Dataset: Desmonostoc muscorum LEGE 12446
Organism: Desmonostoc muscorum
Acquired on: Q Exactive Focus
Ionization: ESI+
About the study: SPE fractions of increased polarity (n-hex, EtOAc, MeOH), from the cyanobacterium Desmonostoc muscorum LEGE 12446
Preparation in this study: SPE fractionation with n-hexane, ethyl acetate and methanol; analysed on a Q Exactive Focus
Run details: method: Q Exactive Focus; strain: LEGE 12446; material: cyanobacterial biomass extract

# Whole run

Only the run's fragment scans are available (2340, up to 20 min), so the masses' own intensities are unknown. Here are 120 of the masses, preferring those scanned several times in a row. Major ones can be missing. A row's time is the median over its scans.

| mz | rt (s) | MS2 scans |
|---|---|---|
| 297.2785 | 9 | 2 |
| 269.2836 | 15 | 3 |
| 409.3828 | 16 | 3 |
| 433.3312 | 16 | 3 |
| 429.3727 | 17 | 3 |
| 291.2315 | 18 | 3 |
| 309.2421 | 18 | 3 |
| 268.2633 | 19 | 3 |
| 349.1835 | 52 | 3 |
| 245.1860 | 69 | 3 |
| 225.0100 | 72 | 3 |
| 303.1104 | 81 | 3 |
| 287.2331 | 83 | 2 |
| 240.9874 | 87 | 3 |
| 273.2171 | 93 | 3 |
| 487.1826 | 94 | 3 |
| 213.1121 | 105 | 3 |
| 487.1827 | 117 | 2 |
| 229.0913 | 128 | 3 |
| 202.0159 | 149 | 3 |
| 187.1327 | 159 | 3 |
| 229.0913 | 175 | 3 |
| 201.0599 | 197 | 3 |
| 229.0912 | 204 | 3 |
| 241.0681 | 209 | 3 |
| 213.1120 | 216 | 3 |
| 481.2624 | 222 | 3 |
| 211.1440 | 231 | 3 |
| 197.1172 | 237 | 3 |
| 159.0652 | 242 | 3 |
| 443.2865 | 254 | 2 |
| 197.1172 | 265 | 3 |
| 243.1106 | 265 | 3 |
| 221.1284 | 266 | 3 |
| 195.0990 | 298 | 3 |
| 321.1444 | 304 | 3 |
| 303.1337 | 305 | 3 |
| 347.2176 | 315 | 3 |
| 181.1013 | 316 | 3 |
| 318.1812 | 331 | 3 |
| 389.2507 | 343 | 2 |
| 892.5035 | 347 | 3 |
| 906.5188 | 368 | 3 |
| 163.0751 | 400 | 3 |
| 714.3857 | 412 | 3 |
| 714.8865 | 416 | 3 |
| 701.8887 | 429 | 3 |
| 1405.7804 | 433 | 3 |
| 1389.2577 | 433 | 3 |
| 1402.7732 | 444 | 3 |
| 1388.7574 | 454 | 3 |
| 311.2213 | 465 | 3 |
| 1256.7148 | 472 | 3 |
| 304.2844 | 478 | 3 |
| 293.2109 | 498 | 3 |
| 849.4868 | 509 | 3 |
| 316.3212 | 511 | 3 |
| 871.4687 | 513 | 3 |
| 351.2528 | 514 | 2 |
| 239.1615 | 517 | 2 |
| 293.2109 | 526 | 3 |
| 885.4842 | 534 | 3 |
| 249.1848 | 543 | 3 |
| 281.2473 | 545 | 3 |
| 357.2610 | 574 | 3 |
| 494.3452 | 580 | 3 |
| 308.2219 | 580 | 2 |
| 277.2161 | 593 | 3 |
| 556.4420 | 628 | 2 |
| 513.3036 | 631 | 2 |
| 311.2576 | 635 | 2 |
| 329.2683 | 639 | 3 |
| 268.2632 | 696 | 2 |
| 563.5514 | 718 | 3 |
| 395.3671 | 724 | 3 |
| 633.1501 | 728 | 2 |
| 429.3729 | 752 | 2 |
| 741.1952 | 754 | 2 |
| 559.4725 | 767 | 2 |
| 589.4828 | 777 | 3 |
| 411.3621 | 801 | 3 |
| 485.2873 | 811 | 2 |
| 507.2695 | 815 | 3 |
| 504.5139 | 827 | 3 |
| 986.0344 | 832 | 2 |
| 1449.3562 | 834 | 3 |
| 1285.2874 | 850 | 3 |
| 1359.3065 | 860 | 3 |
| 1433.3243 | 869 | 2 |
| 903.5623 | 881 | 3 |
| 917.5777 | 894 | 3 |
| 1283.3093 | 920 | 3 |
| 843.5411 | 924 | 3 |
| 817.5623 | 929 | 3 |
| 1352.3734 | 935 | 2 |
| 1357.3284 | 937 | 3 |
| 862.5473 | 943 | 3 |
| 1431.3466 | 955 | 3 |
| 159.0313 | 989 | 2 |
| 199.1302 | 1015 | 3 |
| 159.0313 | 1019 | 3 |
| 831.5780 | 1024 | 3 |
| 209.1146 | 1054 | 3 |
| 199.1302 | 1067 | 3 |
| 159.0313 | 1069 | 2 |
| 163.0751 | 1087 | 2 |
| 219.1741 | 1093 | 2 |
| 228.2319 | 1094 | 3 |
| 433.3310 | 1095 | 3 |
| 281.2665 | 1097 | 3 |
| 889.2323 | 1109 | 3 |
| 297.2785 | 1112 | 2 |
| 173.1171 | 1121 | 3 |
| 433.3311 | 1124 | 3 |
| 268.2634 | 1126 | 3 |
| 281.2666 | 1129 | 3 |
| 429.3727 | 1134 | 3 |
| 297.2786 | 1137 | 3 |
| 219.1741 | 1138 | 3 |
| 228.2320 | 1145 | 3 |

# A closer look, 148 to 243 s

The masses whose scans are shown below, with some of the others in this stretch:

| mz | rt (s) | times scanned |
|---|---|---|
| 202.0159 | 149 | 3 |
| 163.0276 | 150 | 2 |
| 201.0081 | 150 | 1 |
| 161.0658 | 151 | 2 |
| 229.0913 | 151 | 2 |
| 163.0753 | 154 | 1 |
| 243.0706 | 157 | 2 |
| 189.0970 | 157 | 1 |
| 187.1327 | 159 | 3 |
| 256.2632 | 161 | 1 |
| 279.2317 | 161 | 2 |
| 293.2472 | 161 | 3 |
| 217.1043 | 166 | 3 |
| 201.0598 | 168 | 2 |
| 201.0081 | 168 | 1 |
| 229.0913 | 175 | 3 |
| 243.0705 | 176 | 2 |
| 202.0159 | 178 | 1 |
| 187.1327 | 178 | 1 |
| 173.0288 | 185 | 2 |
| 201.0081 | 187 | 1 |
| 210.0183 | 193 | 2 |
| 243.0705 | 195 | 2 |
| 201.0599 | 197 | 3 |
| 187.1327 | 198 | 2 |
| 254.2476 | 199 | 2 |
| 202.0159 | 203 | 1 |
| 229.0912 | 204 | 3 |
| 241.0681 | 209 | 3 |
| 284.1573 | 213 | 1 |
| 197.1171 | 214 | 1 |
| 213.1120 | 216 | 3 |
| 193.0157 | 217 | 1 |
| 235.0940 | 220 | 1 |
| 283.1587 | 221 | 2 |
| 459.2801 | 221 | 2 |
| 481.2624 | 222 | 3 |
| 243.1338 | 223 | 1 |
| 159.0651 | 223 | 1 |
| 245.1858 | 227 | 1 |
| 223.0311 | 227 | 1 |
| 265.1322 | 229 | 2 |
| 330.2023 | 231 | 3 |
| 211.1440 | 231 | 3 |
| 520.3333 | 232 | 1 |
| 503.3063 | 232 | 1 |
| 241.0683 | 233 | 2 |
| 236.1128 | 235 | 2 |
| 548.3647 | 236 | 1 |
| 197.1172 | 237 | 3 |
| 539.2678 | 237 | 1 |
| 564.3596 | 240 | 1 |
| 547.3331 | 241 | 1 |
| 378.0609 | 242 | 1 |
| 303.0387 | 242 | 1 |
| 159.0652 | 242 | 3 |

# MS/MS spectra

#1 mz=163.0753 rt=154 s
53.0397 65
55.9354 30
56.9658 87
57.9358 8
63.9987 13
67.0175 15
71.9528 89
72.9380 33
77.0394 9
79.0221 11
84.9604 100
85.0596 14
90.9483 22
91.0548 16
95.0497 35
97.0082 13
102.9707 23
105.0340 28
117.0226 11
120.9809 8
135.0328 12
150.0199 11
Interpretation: C10H11O2+; most likely C10H10O2 as [M+H]+. No structure assigned. Much of the strong signal is not assigned to this ion.

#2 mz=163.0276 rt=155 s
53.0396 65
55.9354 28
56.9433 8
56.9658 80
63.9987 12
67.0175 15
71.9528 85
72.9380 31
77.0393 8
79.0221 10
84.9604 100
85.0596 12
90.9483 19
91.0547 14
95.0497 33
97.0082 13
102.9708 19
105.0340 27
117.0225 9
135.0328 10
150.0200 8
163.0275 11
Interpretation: Probably not a sample metabolite as such: calcium adduct ion, CaC5H10NONa+. (p = 0.61)

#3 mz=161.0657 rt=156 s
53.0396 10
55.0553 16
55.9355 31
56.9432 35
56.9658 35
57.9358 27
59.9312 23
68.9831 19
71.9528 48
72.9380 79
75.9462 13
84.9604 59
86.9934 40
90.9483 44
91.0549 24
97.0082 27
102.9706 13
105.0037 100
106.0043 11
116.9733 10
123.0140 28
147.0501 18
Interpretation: Precursor loses C4H8 to 105.0037. No formula scored well. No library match.

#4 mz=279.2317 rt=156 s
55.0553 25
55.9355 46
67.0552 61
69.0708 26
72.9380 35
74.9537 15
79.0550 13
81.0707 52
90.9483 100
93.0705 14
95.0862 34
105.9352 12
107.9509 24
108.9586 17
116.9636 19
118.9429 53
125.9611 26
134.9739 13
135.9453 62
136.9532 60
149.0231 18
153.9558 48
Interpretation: Composition C18H31O2+; not identified further. Much of the strong signal is not assigned to this ion.

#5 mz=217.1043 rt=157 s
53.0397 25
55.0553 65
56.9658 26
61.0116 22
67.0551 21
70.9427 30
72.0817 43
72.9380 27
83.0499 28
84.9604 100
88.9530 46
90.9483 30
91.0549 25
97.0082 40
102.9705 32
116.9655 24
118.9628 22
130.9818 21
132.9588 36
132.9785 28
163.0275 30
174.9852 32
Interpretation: Fragments with one fitting formula: 91.0549 C7H7+, 67.0551 C5H7+. Often a marker: 91.0549 (benzyl or tropylium); isomers are possible. No formula scored well. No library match.

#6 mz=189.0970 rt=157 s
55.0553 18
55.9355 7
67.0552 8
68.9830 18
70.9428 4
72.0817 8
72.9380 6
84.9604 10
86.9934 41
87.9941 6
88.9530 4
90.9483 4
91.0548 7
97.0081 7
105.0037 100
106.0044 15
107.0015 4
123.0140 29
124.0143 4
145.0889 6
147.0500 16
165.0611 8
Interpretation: Precursor loses C3H6 to 147.0500. No formula scored well. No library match.

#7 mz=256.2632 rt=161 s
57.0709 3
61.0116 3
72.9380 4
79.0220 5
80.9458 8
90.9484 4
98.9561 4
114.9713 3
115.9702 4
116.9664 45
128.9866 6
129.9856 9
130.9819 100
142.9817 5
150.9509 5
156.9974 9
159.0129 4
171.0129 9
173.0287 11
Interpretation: Best ion formula, uncertain: C16H34NO+. The call may need more than this one scan. Much of the strong signal is not assigned to this ion.

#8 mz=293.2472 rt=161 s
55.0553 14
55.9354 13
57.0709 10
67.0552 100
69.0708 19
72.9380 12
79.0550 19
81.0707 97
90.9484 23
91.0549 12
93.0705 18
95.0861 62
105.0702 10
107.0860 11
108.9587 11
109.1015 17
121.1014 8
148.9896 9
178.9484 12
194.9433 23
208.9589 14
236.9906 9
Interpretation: C19H33O2+; most likely C19H32O2 as [M+H]+. No structure assigned. (p = 0.82). Likely class: Fatty Acyls.
Peak formulas, by exact mass: 121.1014: C9H13+ loss of C10H20O2 | 109.1015: C8H13+ loss of C11H20O2 | 107.0860: C8H11+ loss of C11H22O2 | 105.0702: C8H9+ loss of C11H24O2 | 95.0861: C7H11+ loss of C12H22O2 | 93.0705: C7H9+ | 91.0549: C7H7+ | 81.0707: C6H9+ | 79.0550: C6H7+ | 69.0708: C5H9+ | 67.0552: C5H7+ | 57.0709: C4H9+ | 55.0553: C4H7+

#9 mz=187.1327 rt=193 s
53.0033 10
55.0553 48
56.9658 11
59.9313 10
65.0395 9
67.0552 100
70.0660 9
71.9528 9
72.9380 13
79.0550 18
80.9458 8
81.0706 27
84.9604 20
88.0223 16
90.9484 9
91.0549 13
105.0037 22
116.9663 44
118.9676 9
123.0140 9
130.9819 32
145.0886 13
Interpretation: C10H19O3+; most likely C10H18O3 as [M+H]+. No structure assigned. (p = 0.95).
Peak formulas, by exact mass: 91.0549: C7H7+ | 81.0706: C6H9+ loss of C4H10O3 | 79.0550: C6H7+ | 67.0552: C5H7+ loss of C5H12O3 | 65.0395: C5H5+ | 55.0553: C4H7+ loss of C6H12O3 | 53.0033: C3HO+

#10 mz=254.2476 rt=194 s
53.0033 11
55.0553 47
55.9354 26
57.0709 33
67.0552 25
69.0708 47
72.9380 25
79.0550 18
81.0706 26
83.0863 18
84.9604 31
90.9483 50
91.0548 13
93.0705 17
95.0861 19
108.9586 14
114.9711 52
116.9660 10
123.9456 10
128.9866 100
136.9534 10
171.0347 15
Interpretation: Best ion formula, uncertain: C16H32NO+. Much of the strong signal is not assigned to this ion.

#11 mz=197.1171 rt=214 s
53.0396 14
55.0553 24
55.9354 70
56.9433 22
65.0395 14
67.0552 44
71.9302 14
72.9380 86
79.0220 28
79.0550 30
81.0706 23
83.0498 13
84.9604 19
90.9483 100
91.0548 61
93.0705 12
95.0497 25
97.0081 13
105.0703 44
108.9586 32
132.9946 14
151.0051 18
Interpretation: C11H17O3+; most likely C11H16O3 as [M+H]+. No structure assigned. Much of the strong signal is not assigned to this ion.

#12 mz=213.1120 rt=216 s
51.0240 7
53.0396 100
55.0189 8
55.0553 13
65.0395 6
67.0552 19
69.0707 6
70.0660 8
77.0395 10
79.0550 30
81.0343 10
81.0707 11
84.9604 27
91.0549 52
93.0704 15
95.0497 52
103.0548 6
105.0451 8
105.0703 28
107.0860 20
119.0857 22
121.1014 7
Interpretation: C11H17O4+; most likely C11H16O4 as [M+H]+. No structure assigned. (p = 0.98).
Peak formulas, by exact mass: 121.1014: C9H13+ loss of C2H4O4 | 119.0857: C9H11+ loss of C2H6O4 | 107.0860: C8H11+ loss of C3H6O4 | 105.0703: C8H9+ loss of C3H8O4 | 103.0548: C8H7+ | 95.0497: C6H7O+ loss of C5H10O3 | 93.0704: C7H9+ loss of C4H8O4 | 91.0549: C7H7+ loss of C4H10O4 | 81.0707: C6H9+ loss of C5H8O4 | 81.0343: C5H5O+ loss of C6H12O3 | 79.0550: C6H7+ loss of C5H10O4 | 77.0395: C6H5+ loss of C5H12O4 | 69.0707: C5H9+ loss of C6H8O4 | 67.0552: C5H7+ loss of C6H10O4 | 65.0395: C5H5+ loss of C6H12O4 | 55.0553: C4H7+ loss of C7H10O4 | 55.0189: C3H3O+ loss of C8H14O3 | 53.0396: C4H5+ loss of C7H12O4 | 51.0240: C4H3+ loss of C7H14O4

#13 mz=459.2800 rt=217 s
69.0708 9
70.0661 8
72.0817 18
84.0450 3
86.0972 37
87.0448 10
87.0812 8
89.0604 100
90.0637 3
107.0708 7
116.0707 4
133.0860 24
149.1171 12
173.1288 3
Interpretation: Fragments with one fitting formula: 107.0708 C4H11O3+, 89.0604 C4H9O2+, 87.0812 C5H11O+, 87.0448 C4H7O2+, 86.0972 C5H12N+, 72.0817 C4H10N+, 69.0708 C5H9+. Often a marker: 89.0604 (polyethylene glycol unit), 86.0972 (leucine or isoleucine immonium); isomers are possible. No formula scored well. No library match.

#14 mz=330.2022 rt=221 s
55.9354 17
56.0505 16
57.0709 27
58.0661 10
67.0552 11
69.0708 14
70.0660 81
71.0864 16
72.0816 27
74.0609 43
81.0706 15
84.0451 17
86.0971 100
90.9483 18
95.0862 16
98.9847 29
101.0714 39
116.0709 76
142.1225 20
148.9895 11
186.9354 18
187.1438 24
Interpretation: Best ion formula, uncertain: C15H28N3O5+. (p = 0.58). Likely class: Carboxylic acids and derivatives.
Peak formulas, by exact mass: 142.1225: C8H16NO+ loss of C7H12N2O4 | 116.0709: C5H10NO2+ | 101.0714: C4H9N2O+ | 95.0862: C7H11+ | 86.0971: C5H12N+ | 84.0451: C4H6NO+ | 81.0706: C6H9+ | 74.0609: C3H8NO+ | 72.0816: C4H10N+ | 71.0864: C5H11+ | 70.0660: C4H8N+ | 69.0708: C5H9+ | 67.0552: C5H7+ | 58.0661: C3H8N+ | 57.0709: C4H9+ | 56.0505: C3H6N+
Structure candidates for C15H27N3O5 [M+H]+, most likely first: Thr-Ile-Pro, CCC(C)C(NC(=O)C(N)C(C)O)C(=O)N1CCCC1C(=O)O (14%) | Ile-Thr-Pro, CCC(C)C(N)C(=O)NC(C(=O)N1CCCC1C(=O)O)C(C)O (9%) | Leu-Thr-Pro, CC(C)CC(N)C(=O)NC(C(=O)N1CCCC1C(=O)O)C(C)O (8%) | Thr-Leu-Pro, CC(C)CC(NC(=O)C(N)C(C)O)C(=O)N1CCCC1C(=O)O (8%) | none of these (61%)

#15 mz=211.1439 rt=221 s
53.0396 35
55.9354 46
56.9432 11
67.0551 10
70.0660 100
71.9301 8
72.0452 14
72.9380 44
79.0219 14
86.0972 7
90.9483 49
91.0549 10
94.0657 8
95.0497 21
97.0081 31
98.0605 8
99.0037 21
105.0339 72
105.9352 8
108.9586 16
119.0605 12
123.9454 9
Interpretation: Composition C11H19N2O2+; not identified further. Much of the strong signal is not assigned to this ion.

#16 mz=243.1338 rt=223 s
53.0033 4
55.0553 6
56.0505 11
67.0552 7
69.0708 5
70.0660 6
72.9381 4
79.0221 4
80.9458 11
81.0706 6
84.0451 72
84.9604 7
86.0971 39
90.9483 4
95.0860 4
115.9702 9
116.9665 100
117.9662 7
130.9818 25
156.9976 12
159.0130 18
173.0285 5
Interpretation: C11H19N2O4+; most likely C11H18N2O4 as [M+H]+. No structure assigned. Much of the strong signal is not assigned to this ion.

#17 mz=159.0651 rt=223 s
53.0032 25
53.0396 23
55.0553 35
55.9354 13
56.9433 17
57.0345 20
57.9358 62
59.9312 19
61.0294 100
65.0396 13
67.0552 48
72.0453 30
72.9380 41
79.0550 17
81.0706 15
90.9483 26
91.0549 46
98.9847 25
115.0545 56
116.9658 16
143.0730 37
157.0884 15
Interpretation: Best ion formula, uncertain: C7H11O4+. May be an in-source fragment. Much of the strong signal is not assigned to this ion.

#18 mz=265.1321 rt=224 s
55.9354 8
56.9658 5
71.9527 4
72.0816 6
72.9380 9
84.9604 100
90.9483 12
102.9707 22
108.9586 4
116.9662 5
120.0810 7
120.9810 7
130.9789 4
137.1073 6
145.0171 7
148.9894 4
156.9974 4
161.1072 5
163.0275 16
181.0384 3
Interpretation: Fragments with one fitting formula: 120.0810 C8H10N+, 72.0816 C4H10N+. No formula scored well. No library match.

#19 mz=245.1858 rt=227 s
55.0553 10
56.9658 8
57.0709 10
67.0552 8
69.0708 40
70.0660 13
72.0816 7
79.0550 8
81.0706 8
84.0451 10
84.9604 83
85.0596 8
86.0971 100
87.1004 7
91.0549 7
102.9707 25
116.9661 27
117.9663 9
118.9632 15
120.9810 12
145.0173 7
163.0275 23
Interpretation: Best ion formula, uncertain: C12H25N2O3+. Much of the strong signal is not assigned to this ion.

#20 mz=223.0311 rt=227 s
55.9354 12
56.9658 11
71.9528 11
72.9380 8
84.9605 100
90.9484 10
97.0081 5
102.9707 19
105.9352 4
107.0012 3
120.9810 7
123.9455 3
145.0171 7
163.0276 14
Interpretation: Reads as inorganic or metal-containing ion. (p = 0.80)

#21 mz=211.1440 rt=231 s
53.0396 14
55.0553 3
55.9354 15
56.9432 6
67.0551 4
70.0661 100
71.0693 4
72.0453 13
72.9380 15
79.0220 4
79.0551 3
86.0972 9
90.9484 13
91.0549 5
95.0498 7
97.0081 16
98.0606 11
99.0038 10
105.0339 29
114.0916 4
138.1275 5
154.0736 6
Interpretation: Tentatively Cyclo(proline-leucine), CC(C)CC1NC(=O)C2CCCN2C1=O or a related isomer (C11H18N2O2, [M+H]+). (p = 0.56).
Peak formulas, by exact mass: 105.0339: C7H5O+ | 98.0606: C5H8NO+ loss of C6H11NO | 95.0498: C6H7O+ loss of C5H12N2O | 91.0549: C7H7+ loss of C4H12N2O2 | 86.0972: C5H12N+ loss of C6H7NO2 | 72.0453: C3H6NO+ loss of C8H13NO | 70.0661: C4H8N+ loss of C7H11NO2 | 53.0396: C4H5+ loss of C7H14N2O2

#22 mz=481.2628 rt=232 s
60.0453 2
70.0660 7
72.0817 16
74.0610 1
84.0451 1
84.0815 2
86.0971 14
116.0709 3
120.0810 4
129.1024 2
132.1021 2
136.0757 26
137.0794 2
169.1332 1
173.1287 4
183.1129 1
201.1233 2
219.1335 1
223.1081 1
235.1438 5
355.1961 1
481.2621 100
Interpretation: Fragments with one fitting formula: 120.0810 C8H10N+, 116.0709 C5H10NO2+, 86.0971 C5H12N+, 84.0815 C5H10N+, 84.0451 C4H6NO+, 72.0817 C4H10N+, 70.0660 C4H8N+. Often a marker: 86.0971 (leucine or isoleucine immonium), 70.0660 (proline immonium); isomers are possible. No formula scored well. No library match.

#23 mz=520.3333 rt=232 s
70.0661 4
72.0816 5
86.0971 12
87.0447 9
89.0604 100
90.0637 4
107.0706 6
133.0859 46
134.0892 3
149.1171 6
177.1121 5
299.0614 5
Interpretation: Likely undecaethylene glycol, OCCOCCOCCOCCOCCOCCOCCOCCOCCOCCOCCO (C22H46O12, [M+NH4]+). (p = 0.76).
Peak formulas, by exact mass: 149.1171: C7H17O3+ | 133.0859: C6H13O3+ from *CCOCCOCCO | 107.0706: C4H11O3+ from *OCCOCCO | 89.0604: C4H9O2+ from *CCOCCO | 87.0447: C4H7O2+
Structure candidates for C22H46O12 [M+NH4]+, most likely first: undecaethylene glycol, OCCOCCOCCOCCOCCOCCOCCOCCOCCOCCOCCO (76%) | none of these (24%)

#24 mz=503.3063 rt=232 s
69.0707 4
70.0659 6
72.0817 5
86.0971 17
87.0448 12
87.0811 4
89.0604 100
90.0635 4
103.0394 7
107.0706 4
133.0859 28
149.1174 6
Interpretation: Comes out with scan 23, and the two masses fit one molecule, C22H46O12, as [M+NH4]+ there and [M+H]+ here. Without that clue: Fragments with one fitting formula: 103.0394 C4H7O3+, 89.0604 C4H9O2+, 87.0448 C4H7O2+, 86.0971 C5H12N+, 72.0817 C4H10N+, 70.0659 C4H8N+. Often a marker: 89.0604 (polyethylene glycol unit), 86.0971 (leucine or isoleucine immonium); isomers are possible. No formula scored well. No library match.

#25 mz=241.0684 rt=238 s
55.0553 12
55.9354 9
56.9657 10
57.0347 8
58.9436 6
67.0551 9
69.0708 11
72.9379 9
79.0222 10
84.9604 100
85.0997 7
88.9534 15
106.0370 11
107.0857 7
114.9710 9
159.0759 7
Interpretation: Fragments with one fitting formula: 69.0708 C5H9+, 67.0551 C5H7+. No formula scored well. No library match.

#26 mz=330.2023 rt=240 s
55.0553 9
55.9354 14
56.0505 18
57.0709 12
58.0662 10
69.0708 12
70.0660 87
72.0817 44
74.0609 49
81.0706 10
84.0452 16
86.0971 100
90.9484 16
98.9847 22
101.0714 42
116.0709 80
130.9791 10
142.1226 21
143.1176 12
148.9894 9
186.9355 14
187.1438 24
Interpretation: Best ion formula, uncertain: C15H28N3O5+. (p = 0.58).
Peak formulas, by exact mass: 142.1226: C8H16NO+ loss of C7H12N2O4 | 116.0709: C5H10NO2+ | 101.0714: C4H9N2O+ | 86.0971: C5H12N+ | 84.0452: C4H6NO+ | 81.0706: C6H9+ | 74.0609: C3H8NO+ | 72.0817: C4H10N+ | 70.0660: C4H8N+ | 69.0708: C5H9+ | 58.0662: C3H8N+ | 57.0709: C4H9+ | 56.0505: C3H6N+ | 55.0553: C4H7+
Structure candidates for C15H27N3O5 [M+H]+, most likely first: Thr-Ile-Pro, CCC(C)C(NC(=O)C(N)C(C)O)C(=O)N1CCCC1C(=O)O (15%) | Leu-Thr-Pro, CC(C)CC(N)C(=O)NC(C(=O)N1CCCC1C(=O)O)C(C)O (9%) | Ile-Thr-Pro, CCC(C)C(N)C(=O)NC(C(=O)N1CCCC1C(=O)O)C(C)O (9%) | Thr-Leu-Pro, CC(C)CC(NC(=O)C(N)C(C)O)C(=O)N1CCCC1C(=O)O (8%) | none of these (59%)

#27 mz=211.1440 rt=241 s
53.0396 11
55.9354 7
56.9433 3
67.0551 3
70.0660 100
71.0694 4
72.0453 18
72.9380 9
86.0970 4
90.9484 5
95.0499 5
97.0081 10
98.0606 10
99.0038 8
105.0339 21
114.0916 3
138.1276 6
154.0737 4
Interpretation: Tentatively Cyclo(proline-leucine), CC(C)CC1NC(=O)C2CCCN2C1=O or a related isomer (C11H18N2O2, [M+H]+). (p = 0.56). Likely class: Carboxylic acids and derivatives.
Peak formulas, by exact mass: 138.1276: C9H16N+ loss of C2H3NO2 | 105.0339: C7H5O+ | 98.0606: C5H8NO+ loss of C6H11NO | 95.0499: C6H7O+ loss of C5H12N2O | 72.0453: C3H6NO+ loss of C8H13NO | 70.0660: C4H8N+ loss of C7H11NO2 | 53.0396: C4H5+ loss of C7H14N2O2

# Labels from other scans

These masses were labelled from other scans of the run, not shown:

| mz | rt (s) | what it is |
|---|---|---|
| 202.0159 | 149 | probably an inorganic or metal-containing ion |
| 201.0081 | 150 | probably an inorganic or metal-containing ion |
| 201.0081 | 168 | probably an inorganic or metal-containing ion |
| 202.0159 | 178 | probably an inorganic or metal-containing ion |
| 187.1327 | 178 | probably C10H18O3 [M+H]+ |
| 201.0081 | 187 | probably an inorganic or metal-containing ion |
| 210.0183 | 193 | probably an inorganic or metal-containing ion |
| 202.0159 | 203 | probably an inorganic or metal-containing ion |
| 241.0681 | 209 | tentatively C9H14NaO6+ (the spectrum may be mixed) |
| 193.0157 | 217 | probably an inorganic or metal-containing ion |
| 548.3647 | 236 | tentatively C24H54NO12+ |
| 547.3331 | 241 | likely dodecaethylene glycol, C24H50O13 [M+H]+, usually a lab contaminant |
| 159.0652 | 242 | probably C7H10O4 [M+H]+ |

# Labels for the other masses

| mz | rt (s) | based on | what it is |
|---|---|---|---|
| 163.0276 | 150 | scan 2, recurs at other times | probably a calcium adduct ion (perhaps background, or a peak's tail) |
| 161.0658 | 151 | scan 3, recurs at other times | no label (perhaps background, or a peak's tail) |
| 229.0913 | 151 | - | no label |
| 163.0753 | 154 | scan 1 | probably C10H10O2 [M+H]+ (the spectrum may be mixed) |
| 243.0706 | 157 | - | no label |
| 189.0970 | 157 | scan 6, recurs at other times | no label (perhaps background, or a peak's tail) |
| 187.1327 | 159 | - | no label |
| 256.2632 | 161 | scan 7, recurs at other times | tentatively C16H34NO+ (the spectrum may be mixed) (perhaps background, or a peak's tail) |
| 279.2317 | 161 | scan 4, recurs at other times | probably C18H31O2+ (the spectrum may be mixed) (perhaps background, or a peak's tail) |
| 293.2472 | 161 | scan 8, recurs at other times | probably C19H32O2 [M+H]+ (perhaps background, or a peak's tail) |
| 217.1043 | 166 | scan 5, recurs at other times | no label (perhaps background, or a peak's tail) |
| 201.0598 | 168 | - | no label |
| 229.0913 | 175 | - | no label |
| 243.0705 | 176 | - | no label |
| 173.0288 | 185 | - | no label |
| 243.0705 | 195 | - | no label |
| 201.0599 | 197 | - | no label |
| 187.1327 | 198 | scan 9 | probably C10H18O3 [M+H]+ |
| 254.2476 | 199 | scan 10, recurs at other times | tentatively C16H32NO+ (the spectrum may be mixed) (perhaps background, or a peak's tail) |
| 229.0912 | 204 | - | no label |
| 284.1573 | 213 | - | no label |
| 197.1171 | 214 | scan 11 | probably C11H16O3 [M+H]+ (the spectrum may be mixed) |
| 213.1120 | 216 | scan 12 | probably C11H16O4 [M+H]+ |
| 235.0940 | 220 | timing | probably [M+Na]+ of the molecule that gives 213.1120 (C11H16O4) |
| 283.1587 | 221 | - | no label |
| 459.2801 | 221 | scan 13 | no label |
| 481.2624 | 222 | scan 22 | no label |
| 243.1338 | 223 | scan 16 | probably C11H18N2O4 [M+H]+ (the spectrum may be mixed) |
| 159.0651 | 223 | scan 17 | tentatively C7H11O4+ (the spectrum may be mixed) |
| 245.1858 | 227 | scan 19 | tentatively C12H25N2O3+ (the spectrum may be mixed) |
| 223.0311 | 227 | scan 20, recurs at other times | probably an inorganic or metal-containing ion (perhaps background, or a peak's tail) |
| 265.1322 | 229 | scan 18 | no label |
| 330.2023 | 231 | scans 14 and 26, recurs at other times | tentatively C15H28N3O5+ (perhaps background, or a peak's tail) |
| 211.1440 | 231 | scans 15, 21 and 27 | tentatively Cyclo(proline-leucine) or an isomer, C11H18N2O2 [M+H]+ |
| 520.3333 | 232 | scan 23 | likely undecaethylene glycol, C22H46O12 [M+NH4]+, usually a lab contaminant |
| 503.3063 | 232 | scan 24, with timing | probably [M+H]+ of the molecule that gives 520.3333 (likely undecaethylene glycol), usually a lab contaminant |
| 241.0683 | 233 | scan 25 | no label |
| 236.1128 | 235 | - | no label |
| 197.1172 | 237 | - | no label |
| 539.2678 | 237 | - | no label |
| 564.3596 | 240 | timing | probably [M+NH4]+ of the molecule that gives 547.3331 (likely dodecaethylene glycol), usually a lab contaminant |
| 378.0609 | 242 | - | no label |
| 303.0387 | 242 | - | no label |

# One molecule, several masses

- At 216 s, 2 masses probably come from one molecule, C11H16O4: 213.1120 [M+H]+ and 235.0940 [M+Na]+.
- At 232 s, 2 masses probably come from one molecule, likely undecaethylene glycol (C22H46O12), usually a lab contaminant: 520.3333 [M+NH4]+ and 503.3063 [M+H]+.
- At 241 s, 2 masses probably come from one molecule, likely dodecaethylene glycol (C24H50O13), usually a lab contaminant: 547.3331 [M+H]+ and 564.3596 [M+NH4]+.